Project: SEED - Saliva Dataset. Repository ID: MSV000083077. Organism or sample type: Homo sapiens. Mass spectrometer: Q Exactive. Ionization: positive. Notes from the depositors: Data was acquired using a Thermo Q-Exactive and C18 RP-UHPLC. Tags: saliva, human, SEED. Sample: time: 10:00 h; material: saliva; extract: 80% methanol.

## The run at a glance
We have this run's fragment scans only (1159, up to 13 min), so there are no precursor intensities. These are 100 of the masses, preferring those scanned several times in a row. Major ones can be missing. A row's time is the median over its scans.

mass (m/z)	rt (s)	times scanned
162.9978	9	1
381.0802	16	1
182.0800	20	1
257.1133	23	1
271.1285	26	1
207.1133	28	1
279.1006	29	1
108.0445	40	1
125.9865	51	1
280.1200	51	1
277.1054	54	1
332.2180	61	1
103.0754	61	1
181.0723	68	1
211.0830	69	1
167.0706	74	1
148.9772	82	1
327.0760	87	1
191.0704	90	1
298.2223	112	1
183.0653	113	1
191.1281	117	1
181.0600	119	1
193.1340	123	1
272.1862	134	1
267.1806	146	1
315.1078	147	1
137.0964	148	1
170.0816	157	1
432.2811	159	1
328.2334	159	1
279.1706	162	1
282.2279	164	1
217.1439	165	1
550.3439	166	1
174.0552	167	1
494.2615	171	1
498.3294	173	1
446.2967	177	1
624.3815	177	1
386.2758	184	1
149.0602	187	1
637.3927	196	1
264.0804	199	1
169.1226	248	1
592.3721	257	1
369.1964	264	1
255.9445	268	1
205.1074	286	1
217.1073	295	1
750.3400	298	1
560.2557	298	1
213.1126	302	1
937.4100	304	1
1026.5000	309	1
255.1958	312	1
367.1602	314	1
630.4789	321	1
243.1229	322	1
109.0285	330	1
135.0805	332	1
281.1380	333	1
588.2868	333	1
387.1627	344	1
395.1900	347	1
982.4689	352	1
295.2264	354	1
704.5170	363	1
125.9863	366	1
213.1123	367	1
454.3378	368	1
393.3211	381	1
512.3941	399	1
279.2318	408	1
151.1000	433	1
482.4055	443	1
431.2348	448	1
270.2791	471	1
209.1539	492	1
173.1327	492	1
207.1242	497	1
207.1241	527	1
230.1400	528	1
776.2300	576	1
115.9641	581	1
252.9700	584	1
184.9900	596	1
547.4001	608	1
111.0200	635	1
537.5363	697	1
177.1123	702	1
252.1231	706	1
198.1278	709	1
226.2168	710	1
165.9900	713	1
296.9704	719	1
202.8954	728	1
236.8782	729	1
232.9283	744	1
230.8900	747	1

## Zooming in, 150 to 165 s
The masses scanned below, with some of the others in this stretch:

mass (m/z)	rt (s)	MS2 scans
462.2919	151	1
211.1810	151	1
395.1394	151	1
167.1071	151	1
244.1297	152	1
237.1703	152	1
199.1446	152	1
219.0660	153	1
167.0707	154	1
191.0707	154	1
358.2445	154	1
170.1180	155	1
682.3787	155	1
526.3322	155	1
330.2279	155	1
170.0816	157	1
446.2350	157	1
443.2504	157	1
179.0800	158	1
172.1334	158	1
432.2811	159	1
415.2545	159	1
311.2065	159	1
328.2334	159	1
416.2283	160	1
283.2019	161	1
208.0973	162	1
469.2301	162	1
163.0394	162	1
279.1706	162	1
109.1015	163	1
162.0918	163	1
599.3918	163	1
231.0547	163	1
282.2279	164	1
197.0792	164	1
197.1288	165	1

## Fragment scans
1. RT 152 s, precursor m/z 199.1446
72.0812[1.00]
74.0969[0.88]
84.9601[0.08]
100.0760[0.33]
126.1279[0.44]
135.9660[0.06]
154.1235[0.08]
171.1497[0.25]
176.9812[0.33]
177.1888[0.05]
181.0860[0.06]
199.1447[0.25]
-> Ion formula C10H19N2O2+; adduct and structure open. Estimated probability 1.00.
Ranked candidates for C10H18N2O2 [M+H]+: 3,6-Diisopropylpiperazine-2,5-dione, CC(C)C1NC(=O)C(C(C)C)NC1=O: 0.16 | something else: 0.84
Peaks: 199.1447 C10H19N2O2+ precursor | 171.1497 C9H19N2O+ (loss of CO) | 154.1235 C9H16NO+ (loss of CH3NO) | 126.1279 C8H16N+ (loss of C2H3NO2) | 100.0760 C5H10NO+ (loss of C5H9NO) | 74.0969 C4H12N+ | 72.0812 C4H10N+

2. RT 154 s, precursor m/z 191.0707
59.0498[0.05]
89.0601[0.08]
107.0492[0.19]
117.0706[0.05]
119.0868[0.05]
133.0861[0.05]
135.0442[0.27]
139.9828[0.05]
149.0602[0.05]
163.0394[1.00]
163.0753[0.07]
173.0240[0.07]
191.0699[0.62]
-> Ion formula C11H11O3+; adduct and structure open. Estimated probability 0.99.
Peaks: 191.0699 C11H11O3+ precursor | 163.0753 C10H11O2+ (loss of CO) | 163.0394 C9H7O3+ (loss of C2H4) | 149.0602 C9H9O2+ (loss of C2H2O) | 135.0442 C8H7O2+ (loss of C3H4O) | 117.0706 C9H9+ (loss of C2H2O3) | 107.0492 C7H7O+ (loss of C4H4O2) | 59.0498 C3H7O+

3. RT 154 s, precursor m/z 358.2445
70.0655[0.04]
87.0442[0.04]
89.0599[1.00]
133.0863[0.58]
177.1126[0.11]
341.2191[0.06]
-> Ion C15H36NO8+, likely [M+NH4]+ of C15H32O8; structure open. Estimated probability 0.98. Likely class: Organooxygen compounds.
Peaks: 341.2191 C15H33O8+ (loss of NH3) | 177.1126 C8H17O4+ | 133.0863 C6H13O3+ | 89.0599 C4H9O2+ | 87.0442 C4H7O2+

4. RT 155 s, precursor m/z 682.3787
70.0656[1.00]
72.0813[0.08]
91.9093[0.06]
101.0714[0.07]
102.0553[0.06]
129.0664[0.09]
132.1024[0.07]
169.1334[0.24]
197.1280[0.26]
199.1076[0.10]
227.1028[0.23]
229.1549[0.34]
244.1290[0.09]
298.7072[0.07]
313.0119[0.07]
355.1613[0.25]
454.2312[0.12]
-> Ion C31H52N7O10+, likely [M+H]+ of C31H51N7O10; structure open. Estimated probability 0.91. Likely class: Carboxylic acids and derivatives.
Peaks: 454.2312 C20H32N5O7+ | 244.1290 C10H18N3O4+ | 229.1549 C11H21N2O3+ | 227.1028 C10H15N2O4+ | 199.1076 C9H15N2O3+ | 197.1280 C10H17N2O2+ | 169.1334 C9H17N2O+ | 132.1024 C6H14NO2+ | 129.0664 C5H9N2O2+ | 102.0553 C4H8NO2+ | 101.0714 C4H9N2O+ | 72.0813 C4H10N+ | 70.0656 C4H8N+

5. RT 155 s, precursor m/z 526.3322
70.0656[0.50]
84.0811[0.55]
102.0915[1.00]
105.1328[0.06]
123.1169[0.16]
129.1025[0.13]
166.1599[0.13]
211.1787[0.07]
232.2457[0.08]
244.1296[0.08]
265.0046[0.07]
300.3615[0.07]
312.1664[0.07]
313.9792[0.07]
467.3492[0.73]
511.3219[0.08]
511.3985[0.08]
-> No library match. Formula: undetermined. Fragments with one fitting formula: 166.1599 C11H20N+, 129.1025 C6H13N2O+, 123.1169 C9H15+, 102.0915 C5H12NO+, 84.0811 C5H10N+, 70.0656 C4H8N+. Commonly read as 84.0811 (lysine or pipecolate immonium), 70.0656 (proline immonium), though other structures fit.

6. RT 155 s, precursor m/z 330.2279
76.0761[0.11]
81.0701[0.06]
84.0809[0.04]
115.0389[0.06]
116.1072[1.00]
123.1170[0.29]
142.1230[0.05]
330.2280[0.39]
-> Ion C17H32NO5+, likely [M+H]+ of C17H31NO5; structure open. Estimated probability 0.97.
Ranked candidates for C17H31NO5 [M+H]+: COCCN1C(C)(C)CC(OC(=O)CCCC(=O)O)CC1(C)C (in silico): 0.09 | COCCN1C(C)(C)CC(OC(=O)CCC(=O)OC)CC1(C)C (in silico): 0.06 | something else: 0.85
Peaks: 330.2280 C17H32NO5+ precursor | 142.1230 C8H16NO+ | 123.1170 C9H15+ | 116.1072 C6H14NO+ | 115.0389 C5H7O3+ | 84.0809 C5H10N+ | 81.0701 C6H9+ | 76.0761 C3H10NO+

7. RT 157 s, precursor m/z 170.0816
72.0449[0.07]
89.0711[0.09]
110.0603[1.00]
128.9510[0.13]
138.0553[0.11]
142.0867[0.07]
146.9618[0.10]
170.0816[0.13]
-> Ion formula C8H12NO3+; adduct and structure open. Estimated probability 1.00.
Peaks: 170.0816 C8H12NO3+ precursor | 142.0867 C7H12NO2+ (loss of CO) | 138.0553 C7H8NO2+ (loss of CH4O) | 110.0603 C6H8NO+ (loss of C2H4O2) | 72.0449 C3H6NO+ (loss of C5H6O2)

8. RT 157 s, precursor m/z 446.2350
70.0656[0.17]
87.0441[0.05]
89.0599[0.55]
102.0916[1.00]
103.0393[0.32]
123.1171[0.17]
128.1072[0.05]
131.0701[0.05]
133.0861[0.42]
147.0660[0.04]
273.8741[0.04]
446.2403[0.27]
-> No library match. Formula: undetermined. Fragments with one fitting formula: 133.0861 C6H13O3+, 123.1171 C9H15+, 103.0393 C4H7O3+, 102.0916 C5H12NO+, 89.0599 C4H9O2+, 87.0441 C4H7O2+, 70.0656 C4H8N+. Commonly read as 133.0861 (polyethylene glycol unit), 89.0599 (polyethylene glycol unit), 70.0656 (proline immonium), though other structures fit.

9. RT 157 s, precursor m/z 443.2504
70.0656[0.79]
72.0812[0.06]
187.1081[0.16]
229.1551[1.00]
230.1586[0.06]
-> Ion C20H35N4O7+, likely [M+H]+ of C20H34N4O7; structure open. Estimated probability 1.00.
Ranked candidates for C20H34N4O7 [M+H]+: CC(C)CC(NC(=O)C1CCCN1C(=O)C(NC(=O)C(N)CC(=O)O)C(C)C)C(=O)O (in silico): 0.07 | CCC(C)C(NC(=O)C1CCCN1C(=O)C(NC(=O)C(N)CC(=O)O)C(C)C)C(=O)O (in silico): 0.04 | something else: 0.89
Peaks: 229.1551 C11H21N2O3+ | 187.1081 C8H15N2O3+ | 72.0812 C4H10N+ | 70.0656 C4H8N+

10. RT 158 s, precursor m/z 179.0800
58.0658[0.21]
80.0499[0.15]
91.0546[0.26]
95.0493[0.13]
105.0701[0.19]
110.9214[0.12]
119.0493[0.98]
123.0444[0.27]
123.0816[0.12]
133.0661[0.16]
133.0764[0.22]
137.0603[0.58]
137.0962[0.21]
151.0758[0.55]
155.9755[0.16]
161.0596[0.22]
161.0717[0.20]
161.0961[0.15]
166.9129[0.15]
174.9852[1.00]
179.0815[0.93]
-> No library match. Formula: undetermined. Fragments with one fitting formula: 133.0764 C8H9N2+, 123.0444 C7H7O2+, 105.0701 C8H9+, 95.0493 C6H7O+, 91.0546 C7H7+, 80.0499 C5H6N+, 58.0658 C3H8N+. Commonly read as 91.0546 (benzyl or tropylium), though other structures fit.

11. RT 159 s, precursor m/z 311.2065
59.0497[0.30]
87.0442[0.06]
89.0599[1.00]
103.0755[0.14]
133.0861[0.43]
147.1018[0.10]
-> Ion C14H31O7+, likely [M+H]+ of C14H30O7; structure open. Estimated probability 0.99.
Ranked candidates for C14H30O7 [M+H]+: CC(O)COC(C)COCCOCCOCCOCCO (in silico): 0.08 | CC(CO)OCC(C)OCCOCCOCCOCCO (in silico): 0.07 | CC(O)COCCOCCOCCOCCOCC(C)O (in silico): 0.03 | something else: 0.82
Peaks: 147.1018 C7H15O3+ | 133.0861 C6H13O3+ | 103.0755 C5H11O2+ | 89.0599 C4H9O2+ | 87.0442 C4H7O2+ | 59.0497 C3H7O+

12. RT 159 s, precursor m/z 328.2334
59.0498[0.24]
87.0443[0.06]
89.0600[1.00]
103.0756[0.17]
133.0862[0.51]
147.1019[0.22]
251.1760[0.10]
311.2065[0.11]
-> Comes out with scan 11, and together they fit one molecule, C14H30O7, as [M+H]+ there and [M+NH4]+ here. Tentatively COCCOCCOCCOCCOCCOCCOC (C14H30O7, [M+NH4]+). Estimated probability 0.60.
Ranked candidates for C14H30O7 [M+NH4]+: COCCOCCOCCOCCOCCOCCOC: 0.60 | something else: 0.40
Peaks: 311.2065 C14H31O7+ (loss of NH3) | 147.1019 C7H15O3+ | 133.0862 C6H13O3+ | 103.0756 C5H11O2+ | 89.0600 C4H9O2+ | 87.0443 C4H7O2+ | 59.0498 C3H7O+

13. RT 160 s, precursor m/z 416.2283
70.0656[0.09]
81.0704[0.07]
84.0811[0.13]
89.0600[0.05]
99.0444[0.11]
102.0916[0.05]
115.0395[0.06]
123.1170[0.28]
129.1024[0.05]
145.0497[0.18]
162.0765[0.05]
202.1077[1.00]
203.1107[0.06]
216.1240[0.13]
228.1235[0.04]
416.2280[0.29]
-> Ion C20H34NO8+, likely [M+H]+ of C20H33NO8; structure open. Estimated probability 0.92.
Peaks: 416.2280 C20H34NO8+ precursor | 228.1235 C11H18NO4+ | 216.1240 C10H18NO4+ | 202.1077 C9H16NO4+ | 162.0765 C6H12NO4+ | 145.0497 C6H9O4+ | 123.1170 C9H15+ | 115.0395 C5H7O3+ | 102.0916 C5H12NO+ | 99.0444 C5H7O2+ | 89.0600 C4H9O2+ | 84.0811 C5H10N+ | 81.0704 C6H9+ | 70.0656 C4H8N+

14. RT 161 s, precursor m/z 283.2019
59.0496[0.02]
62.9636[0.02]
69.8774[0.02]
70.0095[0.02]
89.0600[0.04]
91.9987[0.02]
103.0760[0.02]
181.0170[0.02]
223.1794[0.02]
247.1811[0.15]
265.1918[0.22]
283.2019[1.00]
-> Ion C15H27N2O3+, likely [M+H]+ of C15H26N2O3; structure open. Estimated probability 0.88.
Ranked candidates for C15H26N2O3 [M+H]+: Cadiamine, OCC1CC(C2CCCC(O)=N2)CN2CCC(O)CC12: 0.12 | something else: 0.88
Peaks: 283.2019 C15H27N2O3+ precursor | 265.1918 C15H25N2O2+ (loss of H2O) | 247.1811 C15H23N2O+ (loss of 2 H2O) | 103.0760 C5H11O2+ | 59.0496 C3H7O+

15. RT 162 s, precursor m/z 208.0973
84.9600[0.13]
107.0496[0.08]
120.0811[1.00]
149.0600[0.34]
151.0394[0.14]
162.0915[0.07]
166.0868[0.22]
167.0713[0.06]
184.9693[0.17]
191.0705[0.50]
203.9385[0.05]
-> Ion formula C11H14NO3+; adduct and structure open. Estimated probability 1.00.
Peaks: 191.0705 C11H11O3+ (loss of NH3) | 167.0713 C9H11O3+ (loss of C2H3N) | 166.0868 C9H12NO2+ (loss of C2H2O) | 162.0915 C10H12NO+ (loss of CH2O2) | 151.0394 C8H7O3+ (loss of C3H7N) | 149.0600 C9H9O2+ (loss of C2H5NO) | 120.0811 C8H10N+ (loss of C3H4O3) | 107.0496 C7H7O+

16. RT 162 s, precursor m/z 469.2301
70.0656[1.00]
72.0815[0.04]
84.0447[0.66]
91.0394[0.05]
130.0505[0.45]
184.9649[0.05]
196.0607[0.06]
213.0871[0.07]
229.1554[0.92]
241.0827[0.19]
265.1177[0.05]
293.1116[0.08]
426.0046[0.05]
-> Ion C21H33N4O8+, likely [M+H]+ of C21H32N4O8; structure open. Estimated probability 0.96.
Peaks: 265.1177 C13H17N2O4+ | 241.0827 C10H13N2O5+ | 229.1554 C11H21N2O3+ | 213.0871 C9H13N2O4+ | 196.0607 C9H10NO4+ | 130.0505 C5H8NO3+ | 91.0394 C3H7O3+ | 84.0447 C4H6NO+ | 72.0815 C4H10N+ | 70.0656 C4H8N+

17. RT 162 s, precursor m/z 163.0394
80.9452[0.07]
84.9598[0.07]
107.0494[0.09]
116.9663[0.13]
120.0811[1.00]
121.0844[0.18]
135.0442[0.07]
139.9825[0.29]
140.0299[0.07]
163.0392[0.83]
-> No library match. Formula: undetermined. Fragments with one fitting formula: 107.0494 C7H7O+.

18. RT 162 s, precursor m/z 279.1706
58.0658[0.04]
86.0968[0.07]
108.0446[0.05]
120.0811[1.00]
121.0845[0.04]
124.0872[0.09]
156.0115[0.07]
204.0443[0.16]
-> Ion C15H23N2O3+, likely [M+H]+ of C15H22N2O3; structure open. Estimated probability 0.97. Likely class: Carboxylic acids and derivatives.
Ranked candidates for C15H22N2O3 [M+H]+: H-Phe-Leu-OH, CC(C)CC(NC(=O)C(N)Cc1ccccc1)C(=O)O: 0.06 | Phenylalanylisoleucine, CCC(C)C(NC(=O)C(N)Cc1ccccc1)C(=O)O: 0.04 | something else: 0.90
Peaks: 120.0811 C8H10N+ | 108.0446 C6H6NO+ | 86.0968 C5H12N+ | 58.0658 C3H8N+

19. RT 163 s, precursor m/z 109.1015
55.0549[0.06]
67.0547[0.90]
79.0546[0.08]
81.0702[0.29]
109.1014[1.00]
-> Ion formula C8H13+; adduct and structure open. Possibly formed in the source. Estimated probability 1.00.
Peaks: 109.1014 C8H13+ precursor | 81.0702 C6H9+ (loss of C2H4) | 79.0546 C6H7+ (loss of C2H6) | 67.0547 C5H7+ (loss of C3H6) | 55.0549 C4H7+ (loss of C4H6)

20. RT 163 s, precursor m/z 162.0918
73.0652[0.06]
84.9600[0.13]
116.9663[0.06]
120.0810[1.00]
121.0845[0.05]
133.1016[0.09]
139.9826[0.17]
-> Ion formula C10H12NO+; adduct and structure open. Estimated probability 1.00.
Peaks: 120.0810 C8H10N+ (loss of C2H2O) | 73.0652 C4H9O+ (loss of C6H3N)

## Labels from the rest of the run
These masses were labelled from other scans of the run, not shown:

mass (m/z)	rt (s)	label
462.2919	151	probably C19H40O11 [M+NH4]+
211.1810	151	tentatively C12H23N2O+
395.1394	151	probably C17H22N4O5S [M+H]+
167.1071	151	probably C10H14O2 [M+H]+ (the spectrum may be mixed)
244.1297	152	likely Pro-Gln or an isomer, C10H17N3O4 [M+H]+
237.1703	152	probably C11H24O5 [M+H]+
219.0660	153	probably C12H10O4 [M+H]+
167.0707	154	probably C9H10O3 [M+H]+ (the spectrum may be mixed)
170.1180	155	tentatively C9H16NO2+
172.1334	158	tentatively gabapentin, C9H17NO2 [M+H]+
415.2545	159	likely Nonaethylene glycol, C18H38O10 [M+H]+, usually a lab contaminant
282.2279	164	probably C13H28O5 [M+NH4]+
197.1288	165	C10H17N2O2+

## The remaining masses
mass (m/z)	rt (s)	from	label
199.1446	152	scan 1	C10H19N2O2+
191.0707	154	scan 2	C11H11O3+
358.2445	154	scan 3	probably C15H32O8 [M+NH4]+
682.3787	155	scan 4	probably C31H51N7O10 [M+H]+
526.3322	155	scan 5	unassigned
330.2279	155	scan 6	probably C17H31NO5 [M+H]+
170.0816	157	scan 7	C8H12NO3+
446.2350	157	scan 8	unassigned
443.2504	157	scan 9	probably C20H34N4O7 [M+H]+
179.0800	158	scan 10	unassigned
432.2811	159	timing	probably [M+NH4]+ of the molecule that gives 415.2545 (likely Nonaethylene glycol), usually a lab contaminant
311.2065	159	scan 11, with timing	probably [M+H]+ of the molecule that gives 328.2334 (tentatively COCCOCCOCCOCCOCCOCCOC), usually a lab contaminant
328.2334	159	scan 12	tentatively COCCOCCOCCOCCOCCOCCOC, C14H30O7 [M+NH4]+, usually a lab contaminant
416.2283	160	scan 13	probably C20H33NO8 [M+H]+
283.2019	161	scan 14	probably C15H26N2O3 [M+H]+
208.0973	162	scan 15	C11H14NO3+
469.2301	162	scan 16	probably C21H32N4O8 [M+H]+
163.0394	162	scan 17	unassigned
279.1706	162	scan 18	probably C15H22N2O3 [M+H]+
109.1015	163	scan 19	C8H13+
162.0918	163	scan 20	C10H12NO+
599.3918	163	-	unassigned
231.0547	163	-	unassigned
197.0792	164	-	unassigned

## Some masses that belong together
- At 159 s, 2 masses probably come from one molecule, likely Nonaethylene glycol (C18H38O10), usually a lab contaminant: 415.2545 [M+H]+ and 432.2811 [M+NH4]+.
- At 159 s, 2 masses probably come from one molecule, tentatively COCCOCCOCCOCCOCCOCCOC (C14H30O7), usually a lab contaminant: 328.2334 [M+NH4]+ and 311.2065 [M+H]+.